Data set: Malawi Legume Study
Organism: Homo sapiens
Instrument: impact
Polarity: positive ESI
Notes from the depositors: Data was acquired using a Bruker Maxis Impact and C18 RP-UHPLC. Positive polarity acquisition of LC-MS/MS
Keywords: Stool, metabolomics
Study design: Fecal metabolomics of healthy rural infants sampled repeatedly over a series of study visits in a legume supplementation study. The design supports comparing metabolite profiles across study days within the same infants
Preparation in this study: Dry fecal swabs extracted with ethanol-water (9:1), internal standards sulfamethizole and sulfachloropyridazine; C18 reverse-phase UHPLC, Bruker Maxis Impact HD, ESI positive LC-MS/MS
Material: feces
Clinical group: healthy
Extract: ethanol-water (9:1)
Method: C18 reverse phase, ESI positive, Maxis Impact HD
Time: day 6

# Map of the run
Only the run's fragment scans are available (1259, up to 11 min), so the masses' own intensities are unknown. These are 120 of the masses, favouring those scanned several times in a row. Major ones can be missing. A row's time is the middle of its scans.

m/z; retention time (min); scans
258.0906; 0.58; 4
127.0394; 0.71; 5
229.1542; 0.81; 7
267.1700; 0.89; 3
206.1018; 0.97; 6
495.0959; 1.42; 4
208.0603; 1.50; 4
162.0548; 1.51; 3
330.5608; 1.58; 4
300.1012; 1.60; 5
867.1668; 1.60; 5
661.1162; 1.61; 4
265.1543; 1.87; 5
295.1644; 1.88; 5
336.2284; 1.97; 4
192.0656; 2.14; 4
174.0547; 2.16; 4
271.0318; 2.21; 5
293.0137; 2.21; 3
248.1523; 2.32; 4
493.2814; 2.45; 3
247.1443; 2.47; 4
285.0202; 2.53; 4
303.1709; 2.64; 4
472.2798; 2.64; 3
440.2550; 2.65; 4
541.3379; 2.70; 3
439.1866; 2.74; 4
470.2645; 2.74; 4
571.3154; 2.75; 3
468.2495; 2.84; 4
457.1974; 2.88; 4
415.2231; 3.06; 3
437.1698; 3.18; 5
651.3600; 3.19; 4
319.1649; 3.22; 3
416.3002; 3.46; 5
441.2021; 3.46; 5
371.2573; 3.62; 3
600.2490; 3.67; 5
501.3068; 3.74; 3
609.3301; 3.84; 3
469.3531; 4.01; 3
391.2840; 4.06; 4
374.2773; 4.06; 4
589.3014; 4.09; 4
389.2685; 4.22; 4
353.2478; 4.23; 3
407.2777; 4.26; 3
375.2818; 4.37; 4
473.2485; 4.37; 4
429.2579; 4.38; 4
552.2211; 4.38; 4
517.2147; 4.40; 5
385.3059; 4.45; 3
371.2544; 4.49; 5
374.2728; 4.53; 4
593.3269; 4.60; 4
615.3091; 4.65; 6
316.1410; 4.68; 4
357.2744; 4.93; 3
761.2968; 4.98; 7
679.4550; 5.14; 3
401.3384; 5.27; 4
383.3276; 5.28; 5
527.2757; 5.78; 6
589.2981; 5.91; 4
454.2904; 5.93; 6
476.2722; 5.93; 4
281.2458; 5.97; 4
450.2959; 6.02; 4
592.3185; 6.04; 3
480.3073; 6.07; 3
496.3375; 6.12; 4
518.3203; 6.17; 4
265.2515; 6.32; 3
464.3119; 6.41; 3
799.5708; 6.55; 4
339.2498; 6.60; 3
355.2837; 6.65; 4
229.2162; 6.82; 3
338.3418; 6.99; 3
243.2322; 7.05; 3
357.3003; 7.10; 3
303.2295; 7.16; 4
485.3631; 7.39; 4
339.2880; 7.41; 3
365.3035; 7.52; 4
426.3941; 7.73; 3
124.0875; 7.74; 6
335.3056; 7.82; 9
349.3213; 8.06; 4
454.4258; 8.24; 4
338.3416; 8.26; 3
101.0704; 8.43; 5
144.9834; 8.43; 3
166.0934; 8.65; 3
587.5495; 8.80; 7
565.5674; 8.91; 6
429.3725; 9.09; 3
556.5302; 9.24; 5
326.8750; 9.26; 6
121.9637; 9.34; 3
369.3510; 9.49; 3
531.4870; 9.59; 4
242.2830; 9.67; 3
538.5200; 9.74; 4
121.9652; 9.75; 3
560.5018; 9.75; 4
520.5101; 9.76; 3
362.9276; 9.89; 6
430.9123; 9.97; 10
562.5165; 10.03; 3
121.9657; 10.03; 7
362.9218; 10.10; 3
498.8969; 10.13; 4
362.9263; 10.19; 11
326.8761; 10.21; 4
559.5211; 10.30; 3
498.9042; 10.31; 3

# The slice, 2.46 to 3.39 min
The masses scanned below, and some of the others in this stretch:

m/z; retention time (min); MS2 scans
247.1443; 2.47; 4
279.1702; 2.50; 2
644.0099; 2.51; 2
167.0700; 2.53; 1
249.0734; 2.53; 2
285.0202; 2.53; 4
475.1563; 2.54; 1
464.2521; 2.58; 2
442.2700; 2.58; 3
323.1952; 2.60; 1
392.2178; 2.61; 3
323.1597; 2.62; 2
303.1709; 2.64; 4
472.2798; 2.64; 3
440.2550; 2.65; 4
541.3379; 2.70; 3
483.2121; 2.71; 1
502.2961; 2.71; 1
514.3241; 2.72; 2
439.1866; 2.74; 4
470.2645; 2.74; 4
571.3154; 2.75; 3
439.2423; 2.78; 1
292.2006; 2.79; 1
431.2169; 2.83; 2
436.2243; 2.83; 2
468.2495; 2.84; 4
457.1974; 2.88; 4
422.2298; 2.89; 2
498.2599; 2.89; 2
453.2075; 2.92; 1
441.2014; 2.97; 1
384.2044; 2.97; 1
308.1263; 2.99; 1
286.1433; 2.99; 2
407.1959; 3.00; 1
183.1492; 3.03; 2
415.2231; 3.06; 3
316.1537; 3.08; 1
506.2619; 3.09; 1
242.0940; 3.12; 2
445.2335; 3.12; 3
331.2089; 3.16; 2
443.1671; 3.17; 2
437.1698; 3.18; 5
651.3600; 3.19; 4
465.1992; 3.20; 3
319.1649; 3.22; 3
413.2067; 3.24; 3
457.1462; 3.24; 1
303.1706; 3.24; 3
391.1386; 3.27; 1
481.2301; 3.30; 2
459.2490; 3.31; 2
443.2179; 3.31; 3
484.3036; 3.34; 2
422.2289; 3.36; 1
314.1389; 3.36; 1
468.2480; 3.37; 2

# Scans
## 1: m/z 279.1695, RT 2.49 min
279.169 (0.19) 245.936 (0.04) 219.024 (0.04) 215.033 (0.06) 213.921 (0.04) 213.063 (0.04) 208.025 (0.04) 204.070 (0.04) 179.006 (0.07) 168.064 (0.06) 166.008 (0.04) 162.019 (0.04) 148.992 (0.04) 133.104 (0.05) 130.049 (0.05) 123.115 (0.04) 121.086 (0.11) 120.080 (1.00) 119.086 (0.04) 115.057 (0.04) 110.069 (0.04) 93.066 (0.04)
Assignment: [M+H]+ of C15H22N2O3; a weak lead is H-Phe-Leu-OH, CC(C)CC(NC(=O)C(N)Cc1ccccc1)C(=O)O or something close to it. Confidence 0.58. Likely class: Carboxylic acids and derivatives.
Fragment ions:
  93.066: C2H9N2O2+
  119.086: C9H11+
  120.080: C8H10N+
  130.049: C5H8NO3+
  279.169: C15H23N2O3+ precursor

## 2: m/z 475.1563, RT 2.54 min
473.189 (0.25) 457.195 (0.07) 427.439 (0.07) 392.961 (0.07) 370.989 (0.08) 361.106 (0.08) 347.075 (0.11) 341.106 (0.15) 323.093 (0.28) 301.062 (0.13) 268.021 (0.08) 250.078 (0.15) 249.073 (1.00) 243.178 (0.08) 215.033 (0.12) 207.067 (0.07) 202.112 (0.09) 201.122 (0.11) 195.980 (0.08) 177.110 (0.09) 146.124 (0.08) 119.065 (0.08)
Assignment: The ion is C22H28NaO10+. A better scan would help confirm this. Confidence 0.90.
Fragment ions:
  207.067: C11H11O4+
  249.073: C11H14NaO5+

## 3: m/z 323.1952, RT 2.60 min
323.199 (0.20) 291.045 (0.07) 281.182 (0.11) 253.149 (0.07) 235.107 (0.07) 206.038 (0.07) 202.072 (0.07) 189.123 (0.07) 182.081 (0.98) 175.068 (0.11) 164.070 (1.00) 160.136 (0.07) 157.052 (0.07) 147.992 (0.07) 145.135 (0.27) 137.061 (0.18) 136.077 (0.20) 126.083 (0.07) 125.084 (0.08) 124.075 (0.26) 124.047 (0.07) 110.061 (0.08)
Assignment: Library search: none. Tentative formulas, best first: C17H27N2O4+, score 0.13. Low-mass fragments fit 136.077 C8H10NO+.

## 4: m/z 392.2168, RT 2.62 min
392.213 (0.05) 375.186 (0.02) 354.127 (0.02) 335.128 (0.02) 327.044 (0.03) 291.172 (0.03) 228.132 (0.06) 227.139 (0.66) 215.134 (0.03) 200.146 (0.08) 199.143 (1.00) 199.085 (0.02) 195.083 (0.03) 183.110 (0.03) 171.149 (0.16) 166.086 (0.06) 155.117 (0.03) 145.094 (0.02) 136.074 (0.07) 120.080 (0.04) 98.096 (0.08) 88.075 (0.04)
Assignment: Best ion formula, uncertain: C20H30N3O5+. Confidence 0.62.
Fragment ions:
  88.075: C4H10NO+
  98.096: C6H12N+
  120.080: C8H10N+
  166.086: C9H12NO2+
  171.149: C9H19N2O+
  199.143: C10H19N2O2+
  227.139: C11H19N2O3+

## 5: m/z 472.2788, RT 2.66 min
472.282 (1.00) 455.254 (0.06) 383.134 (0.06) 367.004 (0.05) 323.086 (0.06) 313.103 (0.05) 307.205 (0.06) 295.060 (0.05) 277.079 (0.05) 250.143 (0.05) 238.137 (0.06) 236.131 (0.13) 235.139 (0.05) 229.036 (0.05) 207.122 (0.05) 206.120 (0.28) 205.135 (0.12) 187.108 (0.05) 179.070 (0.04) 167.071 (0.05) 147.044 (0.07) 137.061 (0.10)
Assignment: Best ion formula, uncertain: C26H38N3O5+. A better scan would help confirm this.

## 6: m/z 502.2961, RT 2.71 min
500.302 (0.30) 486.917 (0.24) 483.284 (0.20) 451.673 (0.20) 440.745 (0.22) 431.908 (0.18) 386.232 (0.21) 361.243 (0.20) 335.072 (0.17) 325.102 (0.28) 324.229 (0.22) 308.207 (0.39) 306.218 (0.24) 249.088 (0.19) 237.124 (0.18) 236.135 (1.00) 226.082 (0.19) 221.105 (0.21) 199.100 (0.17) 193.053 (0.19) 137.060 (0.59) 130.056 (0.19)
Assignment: Best ion formula, uncertain: C27H40N3O6+. A better scan would help confirm this.

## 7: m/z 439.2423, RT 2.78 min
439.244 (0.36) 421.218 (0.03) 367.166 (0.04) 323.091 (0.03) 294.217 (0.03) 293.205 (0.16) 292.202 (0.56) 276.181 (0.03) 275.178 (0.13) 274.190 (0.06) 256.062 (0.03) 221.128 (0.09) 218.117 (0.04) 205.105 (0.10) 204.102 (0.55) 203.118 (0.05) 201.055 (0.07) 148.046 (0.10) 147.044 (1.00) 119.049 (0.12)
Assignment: [M+H]+ of C25H31N3O4; a weak lead is Dicoumaroyl Spermidine, O=C(C=Cc1ccc(O)cc1)NCCCCNCCCNC(=O)C=Cc1ccc(O)cc1 or something close to it. What was isolated is the M+1 isotope of that ion. Confidence 0.69.

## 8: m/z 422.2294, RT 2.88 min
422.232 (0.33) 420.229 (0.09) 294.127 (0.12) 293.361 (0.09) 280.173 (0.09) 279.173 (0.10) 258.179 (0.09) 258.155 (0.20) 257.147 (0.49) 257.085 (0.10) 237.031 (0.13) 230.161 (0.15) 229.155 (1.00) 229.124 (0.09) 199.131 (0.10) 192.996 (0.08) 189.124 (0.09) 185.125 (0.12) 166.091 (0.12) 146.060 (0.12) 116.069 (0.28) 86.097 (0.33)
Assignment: Best ion formula, uncertain: C21H32N3O6+. Confidence 0.59.
Fragment ions:
  86.097: C5H12N+
  146.060: C9H8NO+
  189.124: C8H17N2O3+
  229.124: C15H17O2+
  229.155: C11H21N2O3+

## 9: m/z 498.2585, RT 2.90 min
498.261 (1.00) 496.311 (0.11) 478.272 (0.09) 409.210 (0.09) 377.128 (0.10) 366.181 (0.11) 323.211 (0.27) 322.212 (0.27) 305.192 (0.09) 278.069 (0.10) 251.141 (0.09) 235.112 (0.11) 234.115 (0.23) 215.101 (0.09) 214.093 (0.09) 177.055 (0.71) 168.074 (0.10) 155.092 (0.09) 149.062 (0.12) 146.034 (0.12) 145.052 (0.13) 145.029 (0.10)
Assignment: [M+H]+ of C27H35N3O6; probably Di-feruloyl-spermidine, COc1cc(C=CC(=O)NCCCCNCCCNC(=O)C=Cc2ccc(O)c(OC)c2)ccc1O or a near isomer. Confidence 0.75.
Fragment ions:
  145.029: C9H5O2+
  177.055: C10H9O3+
  235.112: C17H15O+
  251.141: C13H19N2O3+
  305.192: C22H25O+
  322.212: C17H28N3O3+
  323.211: C21H27N2O+
  366.181: C21H24N3O3+
  409.210: C24H29N2O4+ loss of C3H7NO2
  498.261: C27H36N3O6+ precursor
Possible structures for C27H35N3O6 [M+H]+ (probability):
  Di-feruloyl-spermidine, COc1cc(C=CC(=O)NCCCCNCCCNC(=O)C=Cc2ccc(O)c(OC)c2)ccc1O (42%)
  COc1cc(C=CC(=O)NCCCCN(CCCN)C(=O)C=Cc2ccc(O)c(OC)c2)ccc1O (5%)
  COc1cc(C=CC(=O)NCCCN(CCCCN)C(=O)C=Cc2ccc(O)c(OC)c2)ccc1O (5%)
  something else (48%)

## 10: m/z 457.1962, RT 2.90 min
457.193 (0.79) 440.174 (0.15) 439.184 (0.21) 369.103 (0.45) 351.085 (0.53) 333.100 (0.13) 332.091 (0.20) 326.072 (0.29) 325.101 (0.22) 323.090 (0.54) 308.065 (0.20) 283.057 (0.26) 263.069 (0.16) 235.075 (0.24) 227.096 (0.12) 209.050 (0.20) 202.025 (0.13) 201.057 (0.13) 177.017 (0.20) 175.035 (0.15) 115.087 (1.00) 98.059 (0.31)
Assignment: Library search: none. Tentative formulas, best first: C20H25N8O5+, score 0.09. Neutral losses: H2O to 439.184. Low-mass fragments fit 115.087 C5H11N2O+.

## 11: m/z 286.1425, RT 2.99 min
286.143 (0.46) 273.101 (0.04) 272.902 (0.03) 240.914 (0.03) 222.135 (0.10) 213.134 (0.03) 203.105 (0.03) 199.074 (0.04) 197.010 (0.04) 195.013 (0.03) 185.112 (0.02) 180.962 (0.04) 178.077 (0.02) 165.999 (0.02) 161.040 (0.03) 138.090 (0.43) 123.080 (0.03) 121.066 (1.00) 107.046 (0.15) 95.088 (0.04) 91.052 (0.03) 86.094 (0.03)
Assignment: Ion C17H20NO3+, likely [M+H]+ of C17H19NO3; structure open. A better scan would help confirm this. Confidence 0.80.
Fragment ions:
  121.066: C8H9O+
  138.090: C8H12NO+
  199.074: C13H11O2+ loss of C4H9NO
  286.143: C17H20NO3+ precursor
Possible structures for C17H19NO3 [M+H]+ (probability):
  3-(4-hydroxyphenyl)-N-[2-(4-hydroxyphenyl)ethyl]propanamide, O=C(CCc1ccc(O)cc1)NCCc1ccc(O)cc1 (15%)
  N-[2-(4-hydroxyphenyl)ethyl]-2-(4-methoxyphenyl)acetamide, COc1ccc(CC(=O)NCCc2ccc(O)cc2)cc1 (4%)
  3-(4-hydroxyphenyl)-N-[2-(3-hydroxyphenyl)ethyl]propanamide, O=C(CCc1ccc(O)cc1)NCCc1cccc(O)c1 (3%)
  something else (78%)

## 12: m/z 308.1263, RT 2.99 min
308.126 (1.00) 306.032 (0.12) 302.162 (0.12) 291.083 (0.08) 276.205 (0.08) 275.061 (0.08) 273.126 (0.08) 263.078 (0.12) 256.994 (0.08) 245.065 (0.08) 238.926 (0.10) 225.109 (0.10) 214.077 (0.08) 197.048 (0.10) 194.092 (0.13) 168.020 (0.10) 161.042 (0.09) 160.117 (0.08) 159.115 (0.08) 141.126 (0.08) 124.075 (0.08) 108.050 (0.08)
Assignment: Elutes with scan 11, and the two masses fit one molecule, C17H19NO3, as [M+H]+ there and [M+Na]+ here. That would make the ion C17H19NNaO3+.

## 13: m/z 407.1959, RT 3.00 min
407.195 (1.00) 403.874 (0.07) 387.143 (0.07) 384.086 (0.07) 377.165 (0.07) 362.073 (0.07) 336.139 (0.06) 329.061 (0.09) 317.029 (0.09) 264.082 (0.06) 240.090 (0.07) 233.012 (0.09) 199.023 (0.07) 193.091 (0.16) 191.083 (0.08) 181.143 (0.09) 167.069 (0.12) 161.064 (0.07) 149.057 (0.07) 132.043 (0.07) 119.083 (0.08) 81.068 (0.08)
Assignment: Best ion formula, uncertain: C22H28N2NaO4+. This ion alone may not settle the call.

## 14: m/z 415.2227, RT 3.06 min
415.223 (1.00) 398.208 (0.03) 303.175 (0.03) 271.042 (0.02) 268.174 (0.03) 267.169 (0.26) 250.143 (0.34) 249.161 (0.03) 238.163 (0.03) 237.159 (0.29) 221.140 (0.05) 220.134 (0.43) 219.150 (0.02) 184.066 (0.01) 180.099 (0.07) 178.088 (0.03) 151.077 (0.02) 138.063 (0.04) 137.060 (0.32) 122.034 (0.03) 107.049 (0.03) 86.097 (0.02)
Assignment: Ion C23H31N2O5+, likely [M+H]+ of C23H30N2O5; structure open. Confidence 0.96. Likely class: Phenols.
Fragment ions:
  86.097: C5H12N+
  107.049: C7H7O+
  137.060: C8H9O2+
  178.088: C10H12NO2+
  219.150: C13H19N2O+
  220.134: C13H18NO2+
  237.159: C13H21N2O2+
  249.161: C14H21N2O2+
  250.143: C14H20NO3+
  267.169: C14H23N2O3+
  303.175: C22H23O+
  415.223: C23H31N2O5+ precursor
Possible structures for C23H30N2O5 [M+H]+ (probability):
  COc1cc(CCC(=O)NCCCCNC(=O)CCc2ccc(O)cc2)ccc1O (in silico) (20%)
  something else (80%)

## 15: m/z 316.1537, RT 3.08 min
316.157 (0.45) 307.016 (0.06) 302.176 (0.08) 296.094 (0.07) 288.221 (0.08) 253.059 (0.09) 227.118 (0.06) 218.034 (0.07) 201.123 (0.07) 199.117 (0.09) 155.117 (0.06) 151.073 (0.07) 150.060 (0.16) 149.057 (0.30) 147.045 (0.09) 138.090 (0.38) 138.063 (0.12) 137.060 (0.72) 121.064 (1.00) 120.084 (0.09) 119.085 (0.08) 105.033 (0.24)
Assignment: Ion C18H22NO4+, likely [M+H]+ of C18H21NO4; structure open. Confidence 0.89.
Fragment ions:
  105.033: C7H5O+
  119.085: C9H11+
  121.064: C8H9O+
  137.060: C8H9O2+
  138.090: C8H12NO+
  316.157: C18H22NO4+ precursor
Possible structures for C18H21NO4 [M+H]+ (probability):
  n-dihydroferuloyltyramine, COc1cc(CCC(=O)NCCc2ccc(O)cc2)ccc1O (38%)
  COc1ccc(CCC(=O)NCCc2ccc(O)c(O)c2)cc1 (23%)
  something else (39%)

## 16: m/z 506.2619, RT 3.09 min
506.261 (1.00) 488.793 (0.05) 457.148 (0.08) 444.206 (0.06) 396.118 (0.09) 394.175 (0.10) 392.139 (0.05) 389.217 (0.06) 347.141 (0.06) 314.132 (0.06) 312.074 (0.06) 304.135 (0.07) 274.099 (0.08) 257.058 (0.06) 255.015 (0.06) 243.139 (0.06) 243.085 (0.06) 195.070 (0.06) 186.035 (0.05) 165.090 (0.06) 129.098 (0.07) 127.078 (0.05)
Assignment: Tentatively CC(=O)NCCCCN(CCCNC(=O)CCc1ccc(O)cc1)C(=O)CCc1ccc(O)cc1 (C27H37N3O5, [M+Na]+). This ion alone may not settle the call. Confidence 0.57.
Fragment ions:
  165.090: C10H13O2+
  243.139: C16H19O2+
  304.135: C20H18NO2+
  506.261: C27H37N3NaO5+ precursor

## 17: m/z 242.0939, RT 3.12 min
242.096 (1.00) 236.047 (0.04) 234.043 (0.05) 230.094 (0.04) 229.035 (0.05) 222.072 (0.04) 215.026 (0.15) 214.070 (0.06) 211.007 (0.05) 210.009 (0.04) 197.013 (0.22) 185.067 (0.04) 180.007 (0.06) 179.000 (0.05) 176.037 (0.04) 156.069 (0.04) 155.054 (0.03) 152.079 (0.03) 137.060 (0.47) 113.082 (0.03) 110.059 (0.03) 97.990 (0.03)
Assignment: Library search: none. No formula scored well.

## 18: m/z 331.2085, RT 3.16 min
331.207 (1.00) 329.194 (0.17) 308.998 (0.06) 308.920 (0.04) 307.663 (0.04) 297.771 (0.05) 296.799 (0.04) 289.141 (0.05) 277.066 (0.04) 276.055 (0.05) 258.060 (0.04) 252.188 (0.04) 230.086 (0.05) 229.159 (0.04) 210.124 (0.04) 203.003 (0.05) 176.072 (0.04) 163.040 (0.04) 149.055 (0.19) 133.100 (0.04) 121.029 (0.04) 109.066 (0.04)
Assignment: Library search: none. No formula scored well. Low-mass fragments fit 109.066 C7H9O+.

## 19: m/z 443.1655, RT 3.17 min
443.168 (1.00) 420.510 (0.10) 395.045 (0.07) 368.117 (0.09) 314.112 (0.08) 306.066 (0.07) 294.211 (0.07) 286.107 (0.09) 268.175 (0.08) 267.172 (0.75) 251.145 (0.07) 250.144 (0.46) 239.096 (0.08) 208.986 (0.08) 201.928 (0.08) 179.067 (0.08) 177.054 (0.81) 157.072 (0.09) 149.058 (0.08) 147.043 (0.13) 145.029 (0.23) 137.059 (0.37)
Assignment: Best ion formula, uncertain: C22H28NaO8+. A better scan would help confirm this. Confidence 0.73.
Fragment ions:
  137.059: C8H9O2+
  145.029: C9H5O2+
  147.043: C7H8NaO2+
  149.058: C7H10NaO2+
  177.054: C10H9O3+
  179.067: C8H12NaO3+
  267.172: C17H24NaO+
  443.168: C22H28NaO8+ precursor

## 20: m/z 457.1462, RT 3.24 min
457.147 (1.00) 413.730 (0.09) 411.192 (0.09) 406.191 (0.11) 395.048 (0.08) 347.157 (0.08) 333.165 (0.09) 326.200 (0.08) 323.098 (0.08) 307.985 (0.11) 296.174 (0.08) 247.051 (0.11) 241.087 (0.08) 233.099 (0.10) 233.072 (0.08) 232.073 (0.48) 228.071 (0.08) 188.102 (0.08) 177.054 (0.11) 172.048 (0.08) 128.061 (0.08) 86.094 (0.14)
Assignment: Best ion formula, uncertain: C22H26NaO9+. A better scan would help confirm this.

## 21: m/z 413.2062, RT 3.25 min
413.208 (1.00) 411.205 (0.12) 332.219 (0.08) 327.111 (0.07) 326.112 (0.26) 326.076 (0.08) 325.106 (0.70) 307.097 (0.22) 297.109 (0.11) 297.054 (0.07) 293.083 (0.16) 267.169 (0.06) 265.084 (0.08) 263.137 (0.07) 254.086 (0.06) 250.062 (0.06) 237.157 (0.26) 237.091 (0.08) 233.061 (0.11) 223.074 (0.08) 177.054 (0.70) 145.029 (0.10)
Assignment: Best ion formula, uncertain: C23H29N2O5+. Confidence 0.58.
Fragment ions:
  145.029: C9H5O2+
  177.054: C10H9O3+
  223.074: C15H11O2+
  237.091: C16H13O2+
  265.084: C12H13N2O5+
  267.169: C14H23N2O3+
  325.106: C19H17O5+ loss of C4H12N2
  413.208: C23H29N2O5+ precursor
Possible structures for C23H28N2O5 [M+H]+ (probability):
  COc1cc(C=CC(=O)NCCCCNC(=O)CCc2ccc(O)cc2)ccc1O (in silico) (13%)
  something else (87%)

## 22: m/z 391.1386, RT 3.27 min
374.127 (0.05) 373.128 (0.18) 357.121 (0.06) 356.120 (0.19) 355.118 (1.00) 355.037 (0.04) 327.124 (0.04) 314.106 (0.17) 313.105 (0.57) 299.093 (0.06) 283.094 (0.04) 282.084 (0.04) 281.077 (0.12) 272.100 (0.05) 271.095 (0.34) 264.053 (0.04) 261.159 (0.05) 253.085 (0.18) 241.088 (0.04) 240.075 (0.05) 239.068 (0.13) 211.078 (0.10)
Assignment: Ion C20H23O8+, likely [M+H]+ of C20H22O8; structure open. A better scan would help confirm this. Confidence 0.73.
Fragment ions:
  241.088: C15H13O3+
  253.085: C16H13O3+
  271.095: C16H15O4+
  299.093: C17H15O5+ loss of C3H8O3
  355.118: C20H19O6+ loss of 2 H2O
  373.128: C20H21O7+ loss of H2O

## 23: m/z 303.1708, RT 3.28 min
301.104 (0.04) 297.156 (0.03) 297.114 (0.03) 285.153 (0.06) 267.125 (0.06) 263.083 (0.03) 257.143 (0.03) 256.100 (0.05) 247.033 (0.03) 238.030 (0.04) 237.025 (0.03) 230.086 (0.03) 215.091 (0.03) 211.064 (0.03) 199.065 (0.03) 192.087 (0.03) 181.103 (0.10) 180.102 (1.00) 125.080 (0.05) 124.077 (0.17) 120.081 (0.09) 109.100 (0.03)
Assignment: Ion C17H23N2O3+, likely [M+H]+ of C17H22N2O3; structure open. Confidence 0.92.
Fragment ions:
  120.081: C8H10N+
  124.077: C7H10NO+
  180.102: C10H14NO2+

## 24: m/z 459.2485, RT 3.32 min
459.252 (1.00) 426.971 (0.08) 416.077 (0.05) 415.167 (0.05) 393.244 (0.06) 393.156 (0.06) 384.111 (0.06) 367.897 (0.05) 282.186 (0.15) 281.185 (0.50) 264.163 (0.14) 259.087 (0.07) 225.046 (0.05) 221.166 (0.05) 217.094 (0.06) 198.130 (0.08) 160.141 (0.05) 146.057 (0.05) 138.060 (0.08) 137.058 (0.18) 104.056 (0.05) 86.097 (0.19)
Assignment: Best ion formula, uncertain: C25H35N2O6+.

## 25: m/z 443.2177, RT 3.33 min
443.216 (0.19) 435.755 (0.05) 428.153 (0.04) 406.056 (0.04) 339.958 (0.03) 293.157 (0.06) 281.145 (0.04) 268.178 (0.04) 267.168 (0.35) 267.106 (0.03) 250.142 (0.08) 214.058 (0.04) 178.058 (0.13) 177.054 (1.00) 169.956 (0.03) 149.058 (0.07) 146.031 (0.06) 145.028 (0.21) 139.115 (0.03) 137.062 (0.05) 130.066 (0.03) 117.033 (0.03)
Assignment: The ion is C24H31N2O6+. Confidence 0.95. Likely class: Cinnamic acids and derivatives.
Fragment ions:
  145.028: C9H5O2+
  177.054: C10H9O3+
  443.216: C24H31N2O6+ precursor

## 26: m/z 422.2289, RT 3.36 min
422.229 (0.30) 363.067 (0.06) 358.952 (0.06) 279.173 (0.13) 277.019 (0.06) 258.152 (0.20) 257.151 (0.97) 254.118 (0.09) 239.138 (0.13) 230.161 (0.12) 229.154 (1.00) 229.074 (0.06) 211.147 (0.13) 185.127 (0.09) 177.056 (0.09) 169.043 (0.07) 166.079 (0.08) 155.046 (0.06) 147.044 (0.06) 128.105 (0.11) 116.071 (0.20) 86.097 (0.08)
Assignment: Best ion formula, uncertain: C21H32N3O6+. Confidence 0.64.
Fragment ions:
  86.097: C5H12N+
  116.071: C5H10NO2+
  147.044: C9H7O2+
  155.046: C6H7N2O3+
  177.056: C10H9O3+
  211.147: C16H19+
  229.154: C11H21N2O3+
  239.138: C12H19N2O3+
  257.151: C12H21N2O4+
  422.229: C21H32N3O6+ precursor

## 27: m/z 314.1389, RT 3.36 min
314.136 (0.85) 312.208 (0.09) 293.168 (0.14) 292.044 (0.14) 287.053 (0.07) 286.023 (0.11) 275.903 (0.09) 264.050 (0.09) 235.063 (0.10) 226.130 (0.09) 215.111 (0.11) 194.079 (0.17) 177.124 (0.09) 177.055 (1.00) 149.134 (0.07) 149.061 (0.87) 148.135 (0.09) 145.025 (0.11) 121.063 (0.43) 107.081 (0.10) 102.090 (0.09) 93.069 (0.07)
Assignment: The ion is C18H20NO4+.

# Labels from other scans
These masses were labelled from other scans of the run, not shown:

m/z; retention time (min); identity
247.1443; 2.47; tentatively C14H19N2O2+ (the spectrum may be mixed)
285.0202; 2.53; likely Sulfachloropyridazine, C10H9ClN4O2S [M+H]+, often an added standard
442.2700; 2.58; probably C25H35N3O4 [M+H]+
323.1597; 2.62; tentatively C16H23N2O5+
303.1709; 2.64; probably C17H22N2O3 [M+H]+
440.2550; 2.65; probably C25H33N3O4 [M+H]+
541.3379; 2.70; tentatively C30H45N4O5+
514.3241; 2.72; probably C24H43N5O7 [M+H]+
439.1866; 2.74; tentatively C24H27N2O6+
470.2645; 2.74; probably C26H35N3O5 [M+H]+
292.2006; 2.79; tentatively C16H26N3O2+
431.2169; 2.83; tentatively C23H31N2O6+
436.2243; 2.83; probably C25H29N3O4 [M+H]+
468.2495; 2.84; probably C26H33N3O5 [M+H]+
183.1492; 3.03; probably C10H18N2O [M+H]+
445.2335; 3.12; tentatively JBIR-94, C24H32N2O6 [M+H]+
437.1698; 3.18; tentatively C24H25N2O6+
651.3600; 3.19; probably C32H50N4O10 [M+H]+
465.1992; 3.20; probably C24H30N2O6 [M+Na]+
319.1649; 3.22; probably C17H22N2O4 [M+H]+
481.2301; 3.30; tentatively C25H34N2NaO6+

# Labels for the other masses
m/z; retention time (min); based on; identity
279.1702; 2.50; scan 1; tentatively H-Phe-Leu-OH or an isomer, C15H22N2O3 [M+H]+
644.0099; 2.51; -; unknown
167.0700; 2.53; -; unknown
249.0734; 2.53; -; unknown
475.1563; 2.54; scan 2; probably C22H28NaO10+
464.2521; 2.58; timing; probably [M+Na]+ of the molecule that gives 442.2700 (C25H35N3O4)
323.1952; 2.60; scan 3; unknown
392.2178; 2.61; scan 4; tentatively C20H30N3O5+
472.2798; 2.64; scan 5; tentatively C26H38N3O5+
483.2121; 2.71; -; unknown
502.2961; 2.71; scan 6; tentatively C27H40N3O6+
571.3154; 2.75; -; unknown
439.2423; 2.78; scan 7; perhaps an isotope peak of C25H32N3O4+
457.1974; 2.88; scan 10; unknown
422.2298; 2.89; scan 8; tentatively C21H32N3O6+
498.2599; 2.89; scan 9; likely Di-feruloyl-spermidine or an isomer, C27H35N3O6 [M+H]+
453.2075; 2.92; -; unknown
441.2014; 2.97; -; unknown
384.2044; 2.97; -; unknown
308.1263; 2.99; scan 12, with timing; probably [M+Na]+ of the molecule that gives 286.1433 (C17H19NO3)
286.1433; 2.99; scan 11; probably C17H19NO3 [M+H]+
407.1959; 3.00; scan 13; tentatively C22H28N2NaO4+
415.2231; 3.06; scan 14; probably C23H30N2O5 [M+H]+
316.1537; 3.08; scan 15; probably C18H21NO4 [M+H]+
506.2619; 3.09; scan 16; tentatively CC(=O)NCCCCN(CCCNC(=O)CCc1ccc(O)cc1)C(=O)CCc1ccc(O)cc1, C27H37N3O5 [M+Na]+
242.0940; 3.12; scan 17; unknown
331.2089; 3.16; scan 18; unknown
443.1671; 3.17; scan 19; tentatively C22H28NaO8+
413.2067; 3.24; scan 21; tentatively C23H29N2O5+
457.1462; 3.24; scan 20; tentatively C22H26NaO9+
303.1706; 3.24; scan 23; probably C17H22N2O3 [M+H]+
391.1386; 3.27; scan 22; probably C20H22O8 [M+H]+
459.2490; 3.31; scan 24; tentatively C25H35N2O6+
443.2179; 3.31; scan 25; C24H31N2O6+
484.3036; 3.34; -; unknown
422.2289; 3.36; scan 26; tentatively C21H32N3O6+
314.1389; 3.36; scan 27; probably C18H20NO4+
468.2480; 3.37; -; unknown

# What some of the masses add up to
- At 2.58 min, 2 masses probably come from one molecule, C25H35N3O4: 442.2700 [M+H]+ and 464.2521 [M+Na]+.
- At 2.99 min, 2 masses probably come from one molecule, C17H19NO3: 286.1433 [M+H]+ and 308.1263 [M+Na]+.